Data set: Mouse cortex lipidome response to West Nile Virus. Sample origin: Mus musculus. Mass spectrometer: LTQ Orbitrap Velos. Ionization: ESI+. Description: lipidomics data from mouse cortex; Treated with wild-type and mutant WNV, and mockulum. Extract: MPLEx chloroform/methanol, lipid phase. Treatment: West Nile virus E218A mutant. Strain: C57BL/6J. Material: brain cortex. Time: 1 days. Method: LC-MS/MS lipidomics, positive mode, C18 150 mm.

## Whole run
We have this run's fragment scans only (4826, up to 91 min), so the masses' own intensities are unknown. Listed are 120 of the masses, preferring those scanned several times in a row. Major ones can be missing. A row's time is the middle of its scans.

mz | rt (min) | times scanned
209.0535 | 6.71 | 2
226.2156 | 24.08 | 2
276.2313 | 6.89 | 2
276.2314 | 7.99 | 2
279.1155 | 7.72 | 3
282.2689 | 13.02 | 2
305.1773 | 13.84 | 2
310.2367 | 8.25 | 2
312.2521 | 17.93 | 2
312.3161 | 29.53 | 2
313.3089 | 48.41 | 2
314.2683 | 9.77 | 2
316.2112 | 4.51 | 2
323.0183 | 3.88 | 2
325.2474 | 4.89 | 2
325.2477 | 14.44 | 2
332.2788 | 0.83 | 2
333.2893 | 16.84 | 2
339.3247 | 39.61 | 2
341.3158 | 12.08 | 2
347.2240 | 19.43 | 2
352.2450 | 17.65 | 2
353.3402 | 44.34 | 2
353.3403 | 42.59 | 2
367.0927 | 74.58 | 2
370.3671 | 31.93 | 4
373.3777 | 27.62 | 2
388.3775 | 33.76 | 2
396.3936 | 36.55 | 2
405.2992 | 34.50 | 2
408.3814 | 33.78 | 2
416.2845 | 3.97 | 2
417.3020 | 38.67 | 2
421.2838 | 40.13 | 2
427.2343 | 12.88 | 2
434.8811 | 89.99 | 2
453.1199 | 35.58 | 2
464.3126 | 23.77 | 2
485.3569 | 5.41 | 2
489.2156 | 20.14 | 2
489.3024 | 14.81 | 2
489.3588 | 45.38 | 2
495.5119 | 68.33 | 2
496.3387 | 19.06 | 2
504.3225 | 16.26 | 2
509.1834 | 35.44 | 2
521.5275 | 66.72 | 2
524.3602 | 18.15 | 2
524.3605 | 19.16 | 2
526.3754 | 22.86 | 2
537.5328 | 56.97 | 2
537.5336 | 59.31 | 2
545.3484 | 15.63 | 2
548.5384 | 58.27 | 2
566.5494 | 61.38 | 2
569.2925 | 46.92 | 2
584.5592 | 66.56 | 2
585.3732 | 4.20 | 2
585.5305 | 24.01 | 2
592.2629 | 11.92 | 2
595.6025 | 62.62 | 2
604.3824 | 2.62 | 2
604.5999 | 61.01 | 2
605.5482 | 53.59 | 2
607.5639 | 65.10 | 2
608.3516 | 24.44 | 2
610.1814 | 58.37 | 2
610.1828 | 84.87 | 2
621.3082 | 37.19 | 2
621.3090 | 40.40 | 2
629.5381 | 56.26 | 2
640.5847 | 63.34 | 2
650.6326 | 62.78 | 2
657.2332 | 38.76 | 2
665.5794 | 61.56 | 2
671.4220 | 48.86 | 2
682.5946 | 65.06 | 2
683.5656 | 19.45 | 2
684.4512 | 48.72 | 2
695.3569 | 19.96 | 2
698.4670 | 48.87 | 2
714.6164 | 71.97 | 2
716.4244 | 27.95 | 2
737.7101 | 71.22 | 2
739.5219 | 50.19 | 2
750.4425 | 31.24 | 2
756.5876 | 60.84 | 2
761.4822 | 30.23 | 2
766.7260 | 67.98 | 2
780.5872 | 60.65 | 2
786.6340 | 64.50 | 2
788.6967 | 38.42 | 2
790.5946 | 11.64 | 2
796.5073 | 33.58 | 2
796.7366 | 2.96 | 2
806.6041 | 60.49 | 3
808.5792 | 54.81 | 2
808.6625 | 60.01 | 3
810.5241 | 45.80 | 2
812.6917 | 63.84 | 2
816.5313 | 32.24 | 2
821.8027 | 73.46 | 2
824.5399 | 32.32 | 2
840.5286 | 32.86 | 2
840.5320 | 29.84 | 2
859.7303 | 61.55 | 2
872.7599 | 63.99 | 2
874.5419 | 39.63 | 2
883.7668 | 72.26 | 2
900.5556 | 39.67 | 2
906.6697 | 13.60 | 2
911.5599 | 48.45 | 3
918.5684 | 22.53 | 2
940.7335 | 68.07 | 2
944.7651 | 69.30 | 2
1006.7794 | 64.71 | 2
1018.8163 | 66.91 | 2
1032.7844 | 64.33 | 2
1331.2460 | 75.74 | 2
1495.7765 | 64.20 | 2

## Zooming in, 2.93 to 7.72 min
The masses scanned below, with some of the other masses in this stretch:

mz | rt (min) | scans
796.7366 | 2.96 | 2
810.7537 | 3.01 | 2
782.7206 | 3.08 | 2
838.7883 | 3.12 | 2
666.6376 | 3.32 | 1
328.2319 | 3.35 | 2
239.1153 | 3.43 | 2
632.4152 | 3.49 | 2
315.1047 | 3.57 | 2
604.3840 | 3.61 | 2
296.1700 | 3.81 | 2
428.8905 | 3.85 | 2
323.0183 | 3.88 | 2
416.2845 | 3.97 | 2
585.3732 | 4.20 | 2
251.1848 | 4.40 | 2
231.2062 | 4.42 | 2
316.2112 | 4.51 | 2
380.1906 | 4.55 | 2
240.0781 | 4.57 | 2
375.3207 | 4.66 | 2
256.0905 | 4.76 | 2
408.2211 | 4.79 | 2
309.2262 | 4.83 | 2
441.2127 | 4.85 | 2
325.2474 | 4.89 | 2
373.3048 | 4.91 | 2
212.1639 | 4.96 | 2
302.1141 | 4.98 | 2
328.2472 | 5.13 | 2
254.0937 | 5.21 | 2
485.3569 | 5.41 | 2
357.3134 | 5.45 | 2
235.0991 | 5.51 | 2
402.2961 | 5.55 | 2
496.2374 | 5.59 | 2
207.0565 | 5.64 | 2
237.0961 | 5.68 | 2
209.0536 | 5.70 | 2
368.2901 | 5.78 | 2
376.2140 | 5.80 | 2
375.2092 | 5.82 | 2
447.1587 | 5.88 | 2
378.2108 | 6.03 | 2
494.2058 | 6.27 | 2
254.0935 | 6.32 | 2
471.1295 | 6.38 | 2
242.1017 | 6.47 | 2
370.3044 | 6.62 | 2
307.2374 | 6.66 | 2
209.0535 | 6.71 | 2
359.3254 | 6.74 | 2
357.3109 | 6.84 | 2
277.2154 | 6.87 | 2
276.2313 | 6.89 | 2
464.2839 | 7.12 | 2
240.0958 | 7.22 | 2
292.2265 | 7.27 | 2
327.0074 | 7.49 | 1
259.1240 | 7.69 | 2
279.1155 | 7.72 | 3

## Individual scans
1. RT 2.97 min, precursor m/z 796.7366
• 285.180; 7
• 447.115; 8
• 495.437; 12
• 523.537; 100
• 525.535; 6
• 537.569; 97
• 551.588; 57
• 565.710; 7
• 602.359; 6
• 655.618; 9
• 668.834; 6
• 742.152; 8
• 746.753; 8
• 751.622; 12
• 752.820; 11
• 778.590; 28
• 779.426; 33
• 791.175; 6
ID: Tentative composition C49H98NO6+.

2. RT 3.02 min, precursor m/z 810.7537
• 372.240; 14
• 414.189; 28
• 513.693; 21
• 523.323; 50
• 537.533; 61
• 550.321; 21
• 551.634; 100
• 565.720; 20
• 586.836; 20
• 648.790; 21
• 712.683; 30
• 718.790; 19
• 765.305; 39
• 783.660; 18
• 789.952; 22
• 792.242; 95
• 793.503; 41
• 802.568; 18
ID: Tentative composition C50H100NO6+.

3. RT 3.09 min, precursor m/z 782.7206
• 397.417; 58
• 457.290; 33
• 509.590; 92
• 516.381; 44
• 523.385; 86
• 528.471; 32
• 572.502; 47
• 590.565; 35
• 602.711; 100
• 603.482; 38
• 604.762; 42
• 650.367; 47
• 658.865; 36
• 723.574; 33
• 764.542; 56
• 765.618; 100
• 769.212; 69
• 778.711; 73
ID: Tentative composition C48H96NO6+.

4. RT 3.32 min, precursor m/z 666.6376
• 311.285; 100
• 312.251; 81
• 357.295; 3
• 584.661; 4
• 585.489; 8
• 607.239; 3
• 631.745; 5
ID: Tentative composition C42H84NO4+.

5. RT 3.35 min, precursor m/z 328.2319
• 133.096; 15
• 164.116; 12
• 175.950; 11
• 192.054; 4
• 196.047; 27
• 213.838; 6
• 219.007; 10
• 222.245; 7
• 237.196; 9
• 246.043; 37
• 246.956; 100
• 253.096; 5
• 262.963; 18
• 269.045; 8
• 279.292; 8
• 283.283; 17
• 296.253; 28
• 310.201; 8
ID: Tentative composition C14H34NO7+. This scan alone may not settle the call. Some main peaks are unassigned, so the spectrum may be mixed.

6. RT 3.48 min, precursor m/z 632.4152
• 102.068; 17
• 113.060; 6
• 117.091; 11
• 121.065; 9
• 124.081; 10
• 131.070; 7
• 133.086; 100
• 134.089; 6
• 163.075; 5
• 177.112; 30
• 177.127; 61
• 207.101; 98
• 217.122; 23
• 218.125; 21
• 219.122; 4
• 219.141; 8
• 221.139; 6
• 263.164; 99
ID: Low-mass fragments fit 133.086 C6H13O3+, 121.065 C8H9O+, 117.091 C6H13O2+, 113.060 C6H9O2+. Often a marker: 133.086 (polyethylene glycol unit); isomers are possible. No confident formula. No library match.

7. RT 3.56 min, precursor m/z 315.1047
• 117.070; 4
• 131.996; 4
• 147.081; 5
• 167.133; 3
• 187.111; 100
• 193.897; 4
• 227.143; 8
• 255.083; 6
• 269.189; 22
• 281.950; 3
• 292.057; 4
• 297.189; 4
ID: Formula candidates: C18H19O3S+ 0.28. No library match.

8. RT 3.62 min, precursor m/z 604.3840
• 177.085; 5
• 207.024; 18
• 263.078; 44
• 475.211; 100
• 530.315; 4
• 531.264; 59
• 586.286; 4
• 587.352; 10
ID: Composition C34H54NO8+; not identified further. This scan alone may not settle the call. Some main peaks are unassigned, so the spectrum may be mixed.

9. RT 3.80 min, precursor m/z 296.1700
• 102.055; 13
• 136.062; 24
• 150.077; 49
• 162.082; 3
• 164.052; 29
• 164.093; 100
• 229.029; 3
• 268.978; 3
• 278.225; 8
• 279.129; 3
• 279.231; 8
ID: Low-mass fragments fit 150.077 C6H8N5+, 136.062 C5H6N5+, 102.055 C4H8NO2+. Often a marker: 136.062 (protonated adenine); isomers are possible. Formula candidates: C13H22N5O3+ 0.17. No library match.

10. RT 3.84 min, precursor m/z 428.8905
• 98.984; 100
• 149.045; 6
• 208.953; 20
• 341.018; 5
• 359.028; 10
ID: Composition C9H16Cl6O4P+; not identified further.

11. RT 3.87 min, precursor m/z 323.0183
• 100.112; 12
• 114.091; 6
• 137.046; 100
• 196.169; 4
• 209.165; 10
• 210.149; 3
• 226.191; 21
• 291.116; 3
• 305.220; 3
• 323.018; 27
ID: Low-mass fragments fit 137.046 C5H5N4O+, 114.091 C6H12NO+, 100.112 C6H14N+. No confident formula. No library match.

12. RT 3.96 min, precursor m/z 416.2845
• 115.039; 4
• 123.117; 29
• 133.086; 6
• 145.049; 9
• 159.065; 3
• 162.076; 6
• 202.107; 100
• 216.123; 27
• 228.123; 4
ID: Low-mass fragments fit 133.086 C6H13O3+, 123.117 C9H15+. No confident formula. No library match.

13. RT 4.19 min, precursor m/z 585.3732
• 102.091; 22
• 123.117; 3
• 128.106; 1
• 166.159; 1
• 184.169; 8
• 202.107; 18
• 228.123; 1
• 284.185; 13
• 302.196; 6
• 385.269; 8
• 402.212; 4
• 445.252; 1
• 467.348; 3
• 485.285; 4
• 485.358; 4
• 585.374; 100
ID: Ion C30H53N2O9+, likely [M+H]+ of C30H52N2O9; structure open.
Peak assignments:
- m/z 102.091 C5H12NO+
- m/z 123.117 C9H15+
- m/z 128.106 C7H14NO+
- m/z 166.159 C11H20N+
- m/z 184.169 C11H22NO+
- m/z 202.107 C9H16NO4+
- m/z 284.185 C15H26NO4+
- m/z 302.196 C15H28NO5+
- m/z 385.269 C20H37N2O5+
- m/z 402.212 C19H32NO8+
- m/z 467.348 C26H47N2O5+
- m/z 485.285 C24H41N2O8+
- m/z 485.358 C26H49N2O6+
- m/z 585.374 precursor

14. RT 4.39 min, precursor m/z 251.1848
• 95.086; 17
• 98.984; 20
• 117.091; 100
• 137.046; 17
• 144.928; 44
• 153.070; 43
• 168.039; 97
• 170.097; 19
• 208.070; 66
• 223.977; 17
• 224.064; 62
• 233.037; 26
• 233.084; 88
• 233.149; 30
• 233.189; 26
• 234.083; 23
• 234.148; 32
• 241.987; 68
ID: Tentative composition C12H27O5+. This scan alone may not settle the call.

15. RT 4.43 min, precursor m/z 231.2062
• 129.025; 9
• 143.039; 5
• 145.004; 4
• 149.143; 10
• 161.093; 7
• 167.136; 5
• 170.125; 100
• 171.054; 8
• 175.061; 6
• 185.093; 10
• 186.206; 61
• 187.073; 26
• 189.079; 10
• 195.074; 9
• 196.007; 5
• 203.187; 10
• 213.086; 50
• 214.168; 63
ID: Tentative composition C12H27N2O2+. This scan alone may not settle the call. Some main peaks are unassigned, so the spectrum may be mixed.

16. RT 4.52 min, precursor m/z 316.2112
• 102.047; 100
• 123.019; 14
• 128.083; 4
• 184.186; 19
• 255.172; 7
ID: Composition C16H30NO5+; not identified further. This scan alone may not settle the call.
Peak assignments:
- m/z 102.047 C8H6+•

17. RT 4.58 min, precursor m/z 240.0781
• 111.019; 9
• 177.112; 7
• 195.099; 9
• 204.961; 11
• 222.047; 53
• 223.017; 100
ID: Composition C12H15ClNO2+; not identified further. This scan alone may not settle the call. Some main peaks are unassigned, so the spectrum may be mixed.

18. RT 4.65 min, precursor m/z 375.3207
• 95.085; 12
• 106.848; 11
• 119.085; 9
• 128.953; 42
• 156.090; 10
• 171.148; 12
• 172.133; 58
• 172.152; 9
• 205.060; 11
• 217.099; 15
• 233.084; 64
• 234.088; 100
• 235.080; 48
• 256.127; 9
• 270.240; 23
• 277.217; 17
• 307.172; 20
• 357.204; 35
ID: Low-mass fragments fit 172.133 C9H18NO2+, 119.085 C9H11+, 95.085 C7H11+. No confident formula. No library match.

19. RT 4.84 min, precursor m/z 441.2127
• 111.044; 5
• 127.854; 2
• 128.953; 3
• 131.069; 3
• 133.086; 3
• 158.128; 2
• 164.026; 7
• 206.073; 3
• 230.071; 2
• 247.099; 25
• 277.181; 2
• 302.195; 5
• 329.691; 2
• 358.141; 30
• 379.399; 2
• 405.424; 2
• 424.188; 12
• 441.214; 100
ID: Tentative composition C23H29N4O5+. This scan alone may not settle the call.
Peak assignments:
- m/z 111.044 C6H7O2+
- m/z 158.128 C7H16N3O+
- m/z 206.073 C15H10O+•
- m/z 230.071 C15H8N3+
- m/z 247.099 C17H13NO+•
- m/z 358.141 C18H20N3O5+ (loss of C5H9N)
- m/z 424.188 C23H26N3O5+ (loss of NH3)
- m/z 441.214 precursor

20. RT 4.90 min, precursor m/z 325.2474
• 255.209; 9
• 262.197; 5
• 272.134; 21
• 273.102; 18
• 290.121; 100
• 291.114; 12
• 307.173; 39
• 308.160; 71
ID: Tentative composition C18H33N2O3+. Another ion of the same compound would help confirm this. Some main peaks are unassigned, so the spectrum may be mixed.

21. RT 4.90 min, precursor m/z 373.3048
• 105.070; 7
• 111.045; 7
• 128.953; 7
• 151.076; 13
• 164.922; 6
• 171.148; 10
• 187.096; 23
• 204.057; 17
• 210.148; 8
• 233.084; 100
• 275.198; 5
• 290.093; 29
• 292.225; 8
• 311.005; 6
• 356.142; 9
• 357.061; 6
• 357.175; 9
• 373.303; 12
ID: Low-mass fragments fit 151.076 C9H11O2+, 105.070 C8H9+. No confident formula. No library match.

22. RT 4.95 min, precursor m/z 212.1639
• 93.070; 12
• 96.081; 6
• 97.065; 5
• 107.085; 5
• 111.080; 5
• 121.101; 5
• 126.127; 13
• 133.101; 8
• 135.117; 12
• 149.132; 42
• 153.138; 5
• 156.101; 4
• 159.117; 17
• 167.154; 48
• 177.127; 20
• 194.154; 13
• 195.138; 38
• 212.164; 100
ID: Composition C12H22NO2+; not identified further.
Peak assignments:
- m/z 93.070 C7H9+
- m/z 96.081 C6H10N+
- m/z 97.065 C6H9O+
- m/z 107.085 C8H11+
- m/z 111.080 C7H11O+
- m/z 121.101 C9H13+ (loss of C3H9NO2)
- m/z 126.127 C8H16N+ (loss of C4H6O2)
- m/z 133.101 C10H13+
- m/z 135.117 C10H15+ (loss of C2H7NO2)
- m/z 149.132 C11H17+ (loss of CH5NO2)
- m/z 156.101 C8H14NO2+ (loss of C4H8)
- m/z 159.117 C12H15+ (loss of 2 H2O + NH3)
- m/z 177.127 C12H17O+ (loss of H2O + NH3)
- m/z 194.154 C12H20NO+ (loss of H2O)
- m/z 195.138 C12H19O2+ (loss of NH3)
- m/z 212.164 precursor

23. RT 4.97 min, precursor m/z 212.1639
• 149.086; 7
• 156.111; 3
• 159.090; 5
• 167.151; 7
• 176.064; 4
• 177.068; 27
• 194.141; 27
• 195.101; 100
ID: Tentative composition C12H22NO2+. Some main peaks are unassigned, so the spectrum may be mixed.

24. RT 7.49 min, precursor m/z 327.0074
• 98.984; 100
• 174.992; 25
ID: Tentative composition C9H19Cl3O4P+.

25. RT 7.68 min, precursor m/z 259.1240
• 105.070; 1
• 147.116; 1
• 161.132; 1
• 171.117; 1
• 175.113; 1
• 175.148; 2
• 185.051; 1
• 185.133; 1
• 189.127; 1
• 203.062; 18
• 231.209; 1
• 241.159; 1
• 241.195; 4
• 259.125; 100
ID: Precursor ion composition C17H20Cl+; no structure assigned.
Peak assignments:
- m/z 161.132 C12H17+ (loss of C5H3Cl)
- m/z 171.117 C13H15+ (loss of C4H5Cl)
- m/z 175.148 C13H19+ (loss of C4HCl)
- m/z 185.133 C14H17+ (loss of C3H3Cl)
- m/z 203.062 C13H12Cl+ (loss of C4H8)
- m/z 259.125 precursor

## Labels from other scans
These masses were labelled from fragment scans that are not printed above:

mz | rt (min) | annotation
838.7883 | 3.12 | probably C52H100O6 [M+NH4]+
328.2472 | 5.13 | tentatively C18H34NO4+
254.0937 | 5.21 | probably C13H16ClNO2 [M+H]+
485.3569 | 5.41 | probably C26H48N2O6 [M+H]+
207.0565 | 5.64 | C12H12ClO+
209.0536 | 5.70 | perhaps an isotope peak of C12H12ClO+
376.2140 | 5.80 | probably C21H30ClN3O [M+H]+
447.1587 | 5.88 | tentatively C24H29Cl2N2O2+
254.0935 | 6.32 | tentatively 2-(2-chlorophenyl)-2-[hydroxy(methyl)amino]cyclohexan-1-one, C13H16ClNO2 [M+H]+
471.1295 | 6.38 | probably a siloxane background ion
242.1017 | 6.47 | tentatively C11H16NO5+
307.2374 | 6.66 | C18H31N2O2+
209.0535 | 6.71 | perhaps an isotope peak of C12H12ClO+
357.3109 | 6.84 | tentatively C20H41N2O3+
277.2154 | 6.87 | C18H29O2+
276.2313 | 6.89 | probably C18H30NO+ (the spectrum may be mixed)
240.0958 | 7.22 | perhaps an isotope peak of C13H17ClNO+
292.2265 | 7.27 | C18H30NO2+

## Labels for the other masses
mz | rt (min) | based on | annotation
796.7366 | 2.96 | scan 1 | tentatively C49H98NO6+
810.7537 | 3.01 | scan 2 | tentatively C50H100NO6+
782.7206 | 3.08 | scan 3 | tentatively C48H96NO6+
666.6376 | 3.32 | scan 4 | tentatively C42H84NO4+
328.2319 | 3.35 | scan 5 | tentatively C14H34NO7+ (the spectrum may be mixed)
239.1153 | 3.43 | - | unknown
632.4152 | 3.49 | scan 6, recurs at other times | unknown (perhaps background, or a peak's tail)
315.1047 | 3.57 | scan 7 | unknown
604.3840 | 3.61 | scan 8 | probably C34H54NO8+ (the spectrum may be mixed)
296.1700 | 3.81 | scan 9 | unknown
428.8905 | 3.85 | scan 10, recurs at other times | probably C9H16Cl6O4P+ (perhaps background, or a peak's tail)
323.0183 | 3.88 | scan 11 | unknown
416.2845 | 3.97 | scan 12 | unknown
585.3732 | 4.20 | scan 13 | probably C30H52N2O9 [M+H]+
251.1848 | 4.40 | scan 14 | tentatively C12H27O5+
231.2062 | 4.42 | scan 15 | tentatively C12H27N2O2+ (the spectrum may be mixed)
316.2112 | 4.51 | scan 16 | probably C16H30NO5+
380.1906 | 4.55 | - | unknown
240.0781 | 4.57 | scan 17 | probably C12H15ClNO2+ (the spectrum may be mixed)
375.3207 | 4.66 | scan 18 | unknown
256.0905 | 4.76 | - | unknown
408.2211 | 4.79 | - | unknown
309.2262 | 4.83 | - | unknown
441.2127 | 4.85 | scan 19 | tentatively C23H29N4O5+
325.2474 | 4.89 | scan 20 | tentatively C18H33N2O3+ (the spectrum may be mixed)
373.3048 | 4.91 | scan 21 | unknown
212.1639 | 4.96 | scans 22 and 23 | C12H22NO2+
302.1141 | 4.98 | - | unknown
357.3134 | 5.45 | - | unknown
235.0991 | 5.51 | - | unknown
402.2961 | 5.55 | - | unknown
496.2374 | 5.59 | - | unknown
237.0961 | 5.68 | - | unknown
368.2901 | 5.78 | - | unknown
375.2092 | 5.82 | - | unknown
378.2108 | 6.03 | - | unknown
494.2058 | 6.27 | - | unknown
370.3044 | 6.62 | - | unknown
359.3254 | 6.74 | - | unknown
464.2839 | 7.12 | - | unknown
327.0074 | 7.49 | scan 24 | tentatively C9H19Cl3O4P+
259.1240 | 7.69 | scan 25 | C17H20Cl+
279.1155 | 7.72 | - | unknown